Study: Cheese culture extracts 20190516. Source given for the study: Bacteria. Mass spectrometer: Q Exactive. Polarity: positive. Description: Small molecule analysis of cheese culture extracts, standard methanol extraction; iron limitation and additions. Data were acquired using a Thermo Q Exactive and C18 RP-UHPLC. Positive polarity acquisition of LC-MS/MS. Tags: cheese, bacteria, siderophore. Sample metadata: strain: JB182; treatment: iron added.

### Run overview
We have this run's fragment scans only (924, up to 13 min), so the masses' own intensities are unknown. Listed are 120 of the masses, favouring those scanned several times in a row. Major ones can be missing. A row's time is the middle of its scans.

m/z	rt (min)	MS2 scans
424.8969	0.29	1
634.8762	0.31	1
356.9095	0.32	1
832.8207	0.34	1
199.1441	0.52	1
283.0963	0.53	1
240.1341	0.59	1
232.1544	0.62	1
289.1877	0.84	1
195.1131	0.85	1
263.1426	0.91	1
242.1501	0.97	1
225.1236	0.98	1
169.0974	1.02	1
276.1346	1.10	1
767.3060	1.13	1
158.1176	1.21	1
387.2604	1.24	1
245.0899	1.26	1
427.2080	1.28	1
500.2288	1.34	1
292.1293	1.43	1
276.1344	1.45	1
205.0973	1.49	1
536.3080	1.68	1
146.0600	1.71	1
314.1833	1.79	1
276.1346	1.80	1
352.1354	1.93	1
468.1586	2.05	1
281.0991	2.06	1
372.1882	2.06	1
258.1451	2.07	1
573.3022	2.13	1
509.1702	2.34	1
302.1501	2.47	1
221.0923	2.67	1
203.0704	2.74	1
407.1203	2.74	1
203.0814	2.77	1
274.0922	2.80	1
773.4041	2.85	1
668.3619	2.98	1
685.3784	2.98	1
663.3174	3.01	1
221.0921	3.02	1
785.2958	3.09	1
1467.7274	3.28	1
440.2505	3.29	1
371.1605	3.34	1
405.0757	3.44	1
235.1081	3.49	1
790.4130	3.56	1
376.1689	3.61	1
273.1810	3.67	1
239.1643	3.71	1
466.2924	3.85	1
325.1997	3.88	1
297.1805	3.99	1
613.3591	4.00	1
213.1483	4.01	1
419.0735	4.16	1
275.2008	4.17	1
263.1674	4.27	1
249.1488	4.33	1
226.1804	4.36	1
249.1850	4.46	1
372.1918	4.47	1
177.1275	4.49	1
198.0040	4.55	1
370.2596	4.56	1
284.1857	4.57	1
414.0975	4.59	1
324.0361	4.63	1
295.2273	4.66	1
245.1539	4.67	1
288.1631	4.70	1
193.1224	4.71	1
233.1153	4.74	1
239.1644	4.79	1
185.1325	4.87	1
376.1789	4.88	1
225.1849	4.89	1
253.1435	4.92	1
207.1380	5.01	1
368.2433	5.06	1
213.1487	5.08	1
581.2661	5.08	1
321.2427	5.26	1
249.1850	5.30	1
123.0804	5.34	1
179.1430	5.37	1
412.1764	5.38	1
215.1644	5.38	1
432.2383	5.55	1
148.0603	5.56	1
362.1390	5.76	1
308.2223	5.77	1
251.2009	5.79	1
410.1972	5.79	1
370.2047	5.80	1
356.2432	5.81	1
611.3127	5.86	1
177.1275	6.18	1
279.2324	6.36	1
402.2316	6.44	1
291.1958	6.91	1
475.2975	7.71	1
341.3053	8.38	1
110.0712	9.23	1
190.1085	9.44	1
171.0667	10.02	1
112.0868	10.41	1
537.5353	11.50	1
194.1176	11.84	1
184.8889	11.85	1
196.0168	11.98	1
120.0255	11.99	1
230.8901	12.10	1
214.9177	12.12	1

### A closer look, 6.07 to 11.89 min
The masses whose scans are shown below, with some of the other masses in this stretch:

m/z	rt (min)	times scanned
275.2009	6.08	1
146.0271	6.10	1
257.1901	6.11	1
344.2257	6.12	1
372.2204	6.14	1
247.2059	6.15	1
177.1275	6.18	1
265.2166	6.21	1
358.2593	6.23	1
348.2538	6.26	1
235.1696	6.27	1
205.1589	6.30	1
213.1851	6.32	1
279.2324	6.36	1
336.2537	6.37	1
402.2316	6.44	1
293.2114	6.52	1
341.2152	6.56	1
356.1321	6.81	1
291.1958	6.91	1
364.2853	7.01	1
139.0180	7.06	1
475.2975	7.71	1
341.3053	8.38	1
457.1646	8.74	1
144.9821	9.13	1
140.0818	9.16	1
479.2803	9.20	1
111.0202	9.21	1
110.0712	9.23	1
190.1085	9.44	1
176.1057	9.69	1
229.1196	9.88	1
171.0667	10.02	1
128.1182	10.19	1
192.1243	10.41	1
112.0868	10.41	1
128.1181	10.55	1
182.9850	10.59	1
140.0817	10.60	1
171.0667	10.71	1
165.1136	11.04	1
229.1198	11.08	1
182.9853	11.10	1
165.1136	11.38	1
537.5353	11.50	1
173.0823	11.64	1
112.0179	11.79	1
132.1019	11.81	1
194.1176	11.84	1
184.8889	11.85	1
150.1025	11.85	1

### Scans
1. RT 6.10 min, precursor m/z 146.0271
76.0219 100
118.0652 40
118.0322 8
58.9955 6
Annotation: Composition C5H8NO2S+; not identified further.
Possible structures (probability): N-acetyl-l-cysteine, CC(=O)NC(CS)C(=O)O as [M+H-H2O]+ 0.17 | 2-methyl-4-(sulfanylmethyl)-4H-1,3-oxazol-5-one, CC1=NC(CS)C(=O)O1 as [M+H]+ 0.05 | something else 0.78
Assigned peaks: 118.0322 = C4H8NOS+ (CO lost) | 76.0219 = C2H6NS+ (C3H2O2 lost) | 58.9955 = C2H3S+ (C3H5NO2 lost)

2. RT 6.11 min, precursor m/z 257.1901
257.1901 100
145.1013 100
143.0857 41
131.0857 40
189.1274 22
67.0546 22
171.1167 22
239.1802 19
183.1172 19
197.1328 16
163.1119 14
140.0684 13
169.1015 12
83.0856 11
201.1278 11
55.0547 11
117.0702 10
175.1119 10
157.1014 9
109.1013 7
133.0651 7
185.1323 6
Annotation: Composition C18H25O+; not identified further.
Assigned peaks: 257.1901 = C18H25O+ precursor | 239.1802 = C18H23+ (H2O lost) | 201.1278 = C14H17O+ (C4H8 lost) | 197.1328 = C15H17+ (C3H8O lost) | 189.1274 = C13H17O+ (C5H8 lost) | 185.1323 = C14H17+ (C4H8O lost) | 183.1172 = C14H15+ (C4H10O lost) | 175.1119 = C12H15O+ (C6H10 lost) | 171.1167 = C13H15+ (C5H10O lost) | 169.1015 = C13H13+ (C5H12O lost) | 163.1119 = C11H15O+ (C7H10 lost) | 157.1014 = C12H13+ | 145.1013 = C11H13+ | 143.0857 = C11H11+ | 133.0651 = C9H9O+ | 131.0857 = C10H11+ | 117.0702 = C9H9+ | 109.1013 = C8H13+ | 83.0856 = C6H11+ | 67.0546 = C5H7+ | 55.0547 = C4H7+

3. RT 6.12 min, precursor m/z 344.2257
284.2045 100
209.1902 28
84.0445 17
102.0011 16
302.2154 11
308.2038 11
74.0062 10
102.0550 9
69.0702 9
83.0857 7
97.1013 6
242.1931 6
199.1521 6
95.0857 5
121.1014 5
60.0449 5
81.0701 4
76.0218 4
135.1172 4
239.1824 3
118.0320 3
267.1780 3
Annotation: C18H34NO3S+; most likely C18H33NO3S as [M+H]+. No structure assigned.
Assigned peaks: 308.2038 = C18H30NOS+ (2 H2O lost) | 302.2154 = C16H32NO2S+ (C2H2O lost) | 284.2045 = C16H30NOS+ (C2H4O2 lost) | 242.1931 = C14H28NS+ | 209.1902 = C14H25O+ | 199.1521 = C12H23S+ | 121.1014 = C9H13+ | 102.0550 = C4H8NO2+ | 102.0011 = C3H4NOS+ | 97.1013 = C7H13+ | 95.0857 = C7H11+ | 84.0445 = C4H6NO+ | 83.0857 = C6H11+ | 81.0701 = C6H9+ | 74.0062 = C2H4NS+ | 69.0702 = C5H9+ | 60.0449 = C2H6NO+

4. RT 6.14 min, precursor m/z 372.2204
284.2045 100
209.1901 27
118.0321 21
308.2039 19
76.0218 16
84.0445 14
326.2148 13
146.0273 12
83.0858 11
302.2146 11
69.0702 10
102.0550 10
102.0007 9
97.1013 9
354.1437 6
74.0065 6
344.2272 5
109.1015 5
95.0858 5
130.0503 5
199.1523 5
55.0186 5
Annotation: Ion formula probably C19H34NO4S+. Class: Carboxylic acids and derivatives.
Assigned peaks: 326.2148 = C18H32NO2S+ (CH2O2 lost) | 308.2039 = C18H30NOS+ (CH2O2 + H2O lost) | 302.2146 = C16H32NO2S+ (C3H2O2 lost) | 284.2045 = C16H30NOS+ (C3H4O3 lost) | 209.1901 = C14H25O+ | 199.1523 = C12H23S+ | 146.0273 = C5H8NO2S+ | 130.0503 = C5H8NO3+ | 118.0321 = C4H8NOS+ | 109.1015 = C8H13+ | 102.0550 = C4H8NO2+ | 102.0007 = C3H4NOS+ | 97.1013 = C7H13+ | 95.0858 = C7H11+ | 84.0445 = C4H6NO+ | 83.0858 = C6H11+ | 76.0218 = C2H6NS+ | 74.0065 = C2H4NS+ | 69.0702 = C5H9+ | 55.0186 = C3H3O+

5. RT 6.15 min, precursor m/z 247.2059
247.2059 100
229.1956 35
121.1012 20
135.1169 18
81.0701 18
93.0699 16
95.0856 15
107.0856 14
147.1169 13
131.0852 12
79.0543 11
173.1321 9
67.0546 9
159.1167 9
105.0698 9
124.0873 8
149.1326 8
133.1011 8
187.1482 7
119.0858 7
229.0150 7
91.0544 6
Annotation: Level 4: C17H27O+.
Assigned peaks: 247.2059 = C17H27O+ precursor | 229.1956 = C17H25+ (H2O lost) | 187.1482 = C14H19+ (C3H8O lost) | 173.1321 = C13H17+ (C4H10O lost) | 159.1167 = C12H15+ (C5H12O lost) | 149.1326 = C11H17+ (C6H10O lost) | 147.1169 = C11H15+ | 135.1169 = C10H15+ | 133.1011 = C10H13+ | 131.0852 = C10H11+ | 121.1012 = C9H13+ | 119.0858 = C9H11+ | 107.0856 = C8H11+ | 105.0698 = C8H9+ | 95.0856 = C7H11+ | 93.0699 = C7H9+ | 91.0544 = C7H7+ | 81.0701 = C6H9+ | 79.0543 = C6H7+ | 67.0546 = C5H7+

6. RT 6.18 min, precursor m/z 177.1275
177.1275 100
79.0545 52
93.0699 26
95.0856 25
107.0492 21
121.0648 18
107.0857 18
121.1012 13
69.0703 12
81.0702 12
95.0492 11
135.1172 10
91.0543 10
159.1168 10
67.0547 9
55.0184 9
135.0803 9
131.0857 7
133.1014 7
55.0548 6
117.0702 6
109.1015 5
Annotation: Composition C12H17O+; not identified further.
Assigned peaks: 177.1275 = C12H17O+ precursor | 159.1168 = C12H15+ (H2O lost) | 135.1172 = C10H15+ (C2H2O lost) | 135.0803 = C9H11O+ (C3H6 lost) | 133.1014 = C10H13+ (C2H4O lost) | 131.0857 = C10H11+ (C2H6O lost) | 121.1012 = C9H13+ (C3H4O lost) | 121.0648 = C8H9O+ (C4H8 lost) | 117.0702 = C9H9+ (C3H8O lost) | 109.1015 = C8H13+ (C4H4O lost) | 107.0857 = C8H11+ (C4H6O lost) | 107.0492 = C7H7O+ (C5H10 lost) | 95.0856 = C7H11+ (C5H6O lost) | 95.0492 = C6H7O+ (C6H10 lost) | 93.0699 = C7H9+ (C5H8O lost) | 91.0543 = C7H7+ (C5H10O lost) | 81.0702 = C6H9+ (C6H8O lost) | 79.0545 = C6H7+ (C6H10O lost) | 69.0703 = C5H9+ | 67.0547 = C5H7+ | 55.0548 = C4H7+ | 55.0184 = C3H3O+

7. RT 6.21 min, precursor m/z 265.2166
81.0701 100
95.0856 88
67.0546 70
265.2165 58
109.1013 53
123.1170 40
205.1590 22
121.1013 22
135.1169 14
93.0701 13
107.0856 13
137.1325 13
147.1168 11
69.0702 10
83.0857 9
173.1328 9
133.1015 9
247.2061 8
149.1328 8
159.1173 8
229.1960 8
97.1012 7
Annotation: Composition C17H29O2+; not identified further.
Assigned peaks: 265.2165 = C17H29O2+ precursor | 247.2061 = C17H27O+ (H2O lost) | 229.1960 = C17H25+ (2 H2O lost) | 205.1590 = C14H21O+ (C3H8O lost) | 149.1328 = C11H17+ | 147.1168 = C11H15+ | 137.1325 = C10H17+ | 135.1169 = C10H15+ | 133.1015 = C10H13+ | 123.1170 = C9H15+ | 121.1013 = C9H13+ | 109.1013 = C8H13+ | 107.0856 = C8H11+ | 97.1012 = C7H13+ | 95.0856 = C7H11+ | 93.0701 = C7H9+ | 83.0857 = C6H11+ | 81.0701 = C6H9+ | 69.0702 = C5H9+ | 67.0546 = C5H7+

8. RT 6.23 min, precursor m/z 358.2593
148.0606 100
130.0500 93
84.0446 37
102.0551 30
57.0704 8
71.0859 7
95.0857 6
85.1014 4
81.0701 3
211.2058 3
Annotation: [M+H]+ of C19H35NO5; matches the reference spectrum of CCCCCCCCCCCCCC(=O)NC(CCC(=O)O)C(=O)O. Branching and double-bond position are not determined by this spectrum.
Assigned peaks: 211.2058 = C14H27O+ | 148.0606 = C5H10NO4+ | 130.0500 = C5H8NO3+ | 102.0551 = C4H8NO2+ | 95.0857 = C7H11+ | 85.1014 = C6H13+ | 84.0446 = C4H6NO+ | 81.0701 = C6H9+

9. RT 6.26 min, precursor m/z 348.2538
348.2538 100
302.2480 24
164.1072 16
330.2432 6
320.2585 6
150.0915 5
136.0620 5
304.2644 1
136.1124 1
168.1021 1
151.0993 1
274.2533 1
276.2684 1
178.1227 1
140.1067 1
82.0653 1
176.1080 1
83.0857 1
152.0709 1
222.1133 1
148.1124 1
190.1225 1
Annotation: Composition C21H34NO3+; not identified further.
Assigned peaks: 348.2538 = C21H34NO3+ precursor | 330.2432 = C21H32NO2+ (H2O lost) | 320.2585 = C20H34NO2+ (CO lost) | 304.2644 = C20H34NO+ (CO2 lost) | 302.2480 = C20H32NO+ (CH2O2 lost) | 276.2684 = C19H34N+ (C2O3 lost) | 274.2533 = C19H32N+ (C2H2O3 lost) | 178.1227 = C11H16NO+ | 168.1021 = C9H14NO2+ | 164.1072 = C10H14NO+ | 150.0915 = C9H12NO+ | 140.1067 = C8H14NO+ | 136.1124 = C9H14N+ | 82.0653 = C5H8N+

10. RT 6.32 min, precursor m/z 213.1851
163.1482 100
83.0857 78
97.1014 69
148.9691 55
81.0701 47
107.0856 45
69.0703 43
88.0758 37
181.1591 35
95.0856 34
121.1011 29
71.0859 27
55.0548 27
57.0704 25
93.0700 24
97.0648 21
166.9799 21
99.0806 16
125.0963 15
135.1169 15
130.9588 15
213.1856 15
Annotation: Neutral losses: CH4O to 181.1591. By mass alone: 125.0963 C8H13O+, 99.0806 C6H11O+, 97.1014 C7H13+, 97.0648 C6H9O+, 95.0856 C7H11+, 83.0857 C6H11+, 81.0701 C6H9+, 71.0859 C5H11+, 69.0703 C5H9+, 57.0704 C4H9+, 55.0548 C4H7+. Formula: undetermined. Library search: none.

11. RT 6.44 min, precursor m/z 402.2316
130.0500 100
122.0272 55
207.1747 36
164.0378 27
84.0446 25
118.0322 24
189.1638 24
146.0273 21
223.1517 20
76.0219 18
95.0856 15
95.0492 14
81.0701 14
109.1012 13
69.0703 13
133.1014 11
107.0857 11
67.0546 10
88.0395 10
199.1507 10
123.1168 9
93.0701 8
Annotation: Ion formula probably C20H36NO5S+. Class: Prenol lipids.
Assigned peaks: 223.1517 = C14H23S+ | 207.1747 = C14H23O+ | 199.1507 = C12H23S+ | 189.1638 = C14H21+ | 164.0378 = C5H10NO3S+ | 146.0273 = C5H8NO2S+ | 133.1014 = C10H13+ | 130.0500 = C5H8NO3+ | 123.1168 = C9H15+ | 122.0272 = C3H8NO2S+ | 118.0322 = C4H8NOS+ | 109.1012 = C8H13+ | 107.0857 = C8H11+ | 95.0856 = C7H11+ | 95.0492 = C6H7O+ | 93.0701 = C7H9+ | 88.0395 = C3H6NO2+ | 84.0446 = C4H6NO+ | 81.0701 = C6H9+ | 76.0219 = C2H6NS+ | 69.0703 = C5H9+ | 67.0546 = C5H7+

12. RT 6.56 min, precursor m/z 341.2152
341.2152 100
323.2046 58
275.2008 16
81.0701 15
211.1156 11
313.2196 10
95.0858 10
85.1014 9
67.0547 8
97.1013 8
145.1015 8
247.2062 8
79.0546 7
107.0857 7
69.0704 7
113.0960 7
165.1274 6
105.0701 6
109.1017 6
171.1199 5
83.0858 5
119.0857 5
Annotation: Ion formula probably C19H33O3S+.
Assigned peaks: 341.2152 = C19H33O3S+ precursor | 323.2046 = C19H31O2S+ (H2O lost) | 313.2196 = C18H33O2S+ (CO lost) | 275.2008 = C18H27O2+ | 247.2062 = C17H27O+ (C2H6O2S lost) | 211.1156 = C12H19OS+ | 171.1199 = C10H19S+ | 165.1274 = C11H17O+ | 145.1015 = C11H13+ | 119.0857 = C9H11+ | 113.0960 = C7H13O+ | 109.1017 = C8H13+ | 107.0857 = C8H11+ | 105.0701 = C8H9+ | 97.1013 = C7H13+ | 95.0858 = C7H11+ | 85.1014 = C6H13+ | 83.0858 = C6H11+ | 81.0701 = C6H9+ | 79.0546 = C6H7+ | 69.0704 = C5H9+ | 67.0547 = C5H7+

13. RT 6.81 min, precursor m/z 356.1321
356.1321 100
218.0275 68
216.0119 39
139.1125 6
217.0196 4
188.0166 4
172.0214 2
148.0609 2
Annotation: Tentative formulas, best first: C14H23NNaO8+ 0.44; C20H22NO3S+ 0.22. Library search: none.

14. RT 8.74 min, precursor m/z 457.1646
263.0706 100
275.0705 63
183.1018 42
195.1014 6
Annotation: Ion formula probably C28H25O6+.
Possible structures for C28H24O6 [M+H]+ (probability): COc1c2c(c(C(=O)c3ccccc3)c3oc(=O)cc(-c4ccccc4)c13)OC(C(C)(C)O)C2 0.10 | something else 0.90
Assigned peaks: 275.0705 = C18H11O3+ | 263.0706 = C17H11O3+ | 195.1014 = C11H15O3+ | 183.1018 = C10H15O3+

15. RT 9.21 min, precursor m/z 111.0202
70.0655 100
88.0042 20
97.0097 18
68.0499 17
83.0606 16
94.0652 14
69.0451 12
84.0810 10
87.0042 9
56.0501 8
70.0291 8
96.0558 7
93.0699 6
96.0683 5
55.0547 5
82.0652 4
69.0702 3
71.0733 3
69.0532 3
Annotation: Formula: undetermined. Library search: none.

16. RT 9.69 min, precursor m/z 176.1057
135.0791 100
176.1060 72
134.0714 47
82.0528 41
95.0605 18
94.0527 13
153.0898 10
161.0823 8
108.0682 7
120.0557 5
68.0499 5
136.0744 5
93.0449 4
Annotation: By mass alone: 161.0823 C8H9N4+, 134.0714 C7H8N3+, 120.0557 C6H6N3+. Formula: undetermined. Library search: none.

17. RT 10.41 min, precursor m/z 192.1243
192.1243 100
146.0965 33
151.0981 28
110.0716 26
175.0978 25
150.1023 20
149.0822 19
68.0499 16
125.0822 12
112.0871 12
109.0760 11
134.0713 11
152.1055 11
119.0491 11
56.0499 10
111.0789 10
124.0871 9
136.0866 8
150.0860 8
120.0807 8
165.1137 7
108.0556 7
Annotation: Composition C9H14N5+; not identified further.
Assigned peaks: 192.1243 = C9H14N5+ precursor | 175.0978 = C9H11N4+ (NH3 lost) | 165.1137 = C8H13N4+ (HCN lost) | 152.1055 = C7H12N4+• | 151.0981 = C7H11N4+ (C2H3N lost) | 150.1023 = C8H12N3+ (CH2N2 lost) | 149.0822 = C7H9N4+ (C2H5N lost) | 136.0866 = C7H10N3+ (C2H4N2 lost) | 134.0713 = C7H8N3+ (C2H6N2 lost) | 125.0822 = C5H9N4+ (C4H5N lost) | 124.0871 = C6H10N3+ (C3H4N2 lost) | 112.0871 = C5H10N3+ (C4H4N2 lost) | 110.0716 = C5H8N3+ (C4H6N2 lost) | 109.0760 = C6H9N2+ (C3H5N3 lost) | 108.0556 = C5H6N3+ (C4H8N2 lost) | 68.0499 = C4H6N+ | 56.0499 = C3H6N+

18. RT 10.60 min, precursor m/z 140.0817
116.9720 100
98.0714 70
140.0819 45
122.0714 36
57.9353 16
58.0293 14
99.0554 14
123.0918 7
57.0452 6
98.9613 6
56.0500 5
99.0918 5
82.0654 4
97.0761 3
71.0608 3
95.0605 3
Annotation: C6H10N3O+; most likely C6H9N3O as [M+H]+. No structure assigned. Class: Organonitrogen compounds.
Assigned peaks: 140.0819 = C6H10N3O+ precursor | 122.0714 = C6H8N3+ (H2O lost) | 99.0554 = C4H7N2O+ (C2H3N lost) | 98.0714 = C4H8N3+ (C2H2O lost) | 58.0293 = C2H4NO+ (C4H6N2 lost) | 57.0452 = C2H5N2+ (C4H5NO lost) | 56.0500 = C3H6N+ (C3H4N2O lost)

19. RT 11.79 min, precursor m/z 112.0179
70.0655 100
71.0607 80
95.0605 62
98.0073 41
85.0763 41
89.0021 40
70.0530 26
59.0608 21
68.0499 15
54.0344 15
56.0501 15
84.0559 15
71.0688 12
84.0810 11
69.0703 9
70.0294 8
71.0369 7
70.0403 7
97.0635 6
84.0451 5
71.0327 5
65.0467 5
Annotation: Ion formula probably C8H2N+. May be an in-source fragment.

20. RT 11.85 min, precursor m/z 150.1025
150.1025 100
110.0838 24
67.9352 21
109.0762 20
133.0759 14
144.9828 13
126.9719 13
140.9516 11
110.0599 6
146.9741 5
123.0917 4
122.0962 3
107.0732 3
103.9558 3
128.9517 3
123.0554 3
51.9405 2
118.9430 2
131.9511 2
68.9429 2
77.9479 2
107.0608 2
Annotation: Composition C8H12N3+; not identified further.

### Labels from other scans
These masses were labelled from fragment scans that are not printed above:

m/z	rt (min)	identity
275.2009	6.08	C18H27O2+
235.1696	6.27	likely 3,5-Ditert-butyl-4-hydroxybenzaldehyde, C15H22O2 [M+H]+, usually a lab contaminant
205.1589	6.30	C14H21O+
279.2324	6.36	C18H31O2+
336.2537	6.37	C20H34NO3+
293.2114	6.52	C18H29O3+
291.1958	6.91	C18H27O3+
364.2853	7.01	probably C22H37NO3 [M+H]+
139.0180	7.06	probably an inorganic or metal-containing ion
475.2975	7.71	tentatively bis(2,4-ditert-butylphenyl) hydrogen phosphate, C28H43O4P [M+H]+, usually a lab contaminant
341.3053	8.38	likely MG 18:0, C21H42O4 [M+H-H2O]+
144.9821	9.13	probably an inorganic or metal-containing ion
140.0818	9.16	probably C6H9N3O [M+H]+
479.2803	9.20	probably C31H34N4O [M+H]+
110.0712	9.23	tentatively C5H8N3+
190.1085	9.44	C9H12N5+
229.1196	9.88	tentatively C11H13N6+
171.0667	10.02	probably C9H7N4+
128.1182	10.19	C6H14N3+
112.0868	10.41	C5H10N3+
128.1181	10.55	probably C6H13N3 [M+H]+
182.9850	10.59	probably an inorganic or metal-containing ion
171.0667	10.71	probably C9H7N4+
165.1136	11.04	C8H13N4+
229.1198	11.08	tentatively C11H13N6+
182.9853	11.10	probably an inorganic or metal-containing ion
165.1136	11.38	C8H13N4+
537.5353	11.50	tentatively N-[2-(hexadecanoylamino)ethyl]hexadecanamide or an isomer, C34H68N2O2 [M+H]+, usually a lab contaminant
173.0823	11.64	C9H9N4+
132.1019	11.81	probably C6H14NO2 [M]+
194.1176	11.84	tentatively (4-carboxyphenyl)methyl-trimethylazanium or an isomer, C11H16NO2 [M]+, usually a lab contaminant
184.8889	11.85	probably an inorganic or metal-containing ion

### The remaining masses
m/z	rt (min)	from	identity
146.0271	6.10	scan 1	C5H8NO2S+
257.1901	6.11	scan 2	C18H25O+
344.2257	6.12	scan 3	probably C18H33NO3S [M+H]+
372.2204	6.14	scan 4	tentatively C19H34NO4S+
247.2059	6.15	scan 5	C17H27O+
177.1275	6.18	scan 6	C12H17O+
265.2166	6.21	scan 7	C17H29O2+
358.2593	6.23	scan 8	putatively CCCCCCCCCCCCCC(=O)NC(CCC(=O)O)C(=O)O or an isomer, C19H35NO5 [M+H]+
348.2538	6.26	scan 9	C21H34NO3+
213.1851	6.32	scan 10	unassigned
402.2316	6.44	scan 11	tentatively C20H36NO5S+
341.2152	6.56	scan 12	tentatively C19H33O3S+
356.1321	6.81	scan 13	unassigned
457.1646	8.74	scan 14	tentatively C28H25O6+
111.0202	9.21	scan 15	unassigned
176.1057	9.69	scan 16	unassigned
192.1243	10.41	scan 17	C9H14N5+
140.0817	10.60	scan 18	probably C6H9N3O [M+H]+
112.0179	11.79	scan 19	tentatively C8H2N+
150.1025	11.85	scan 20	probably C8H12N3+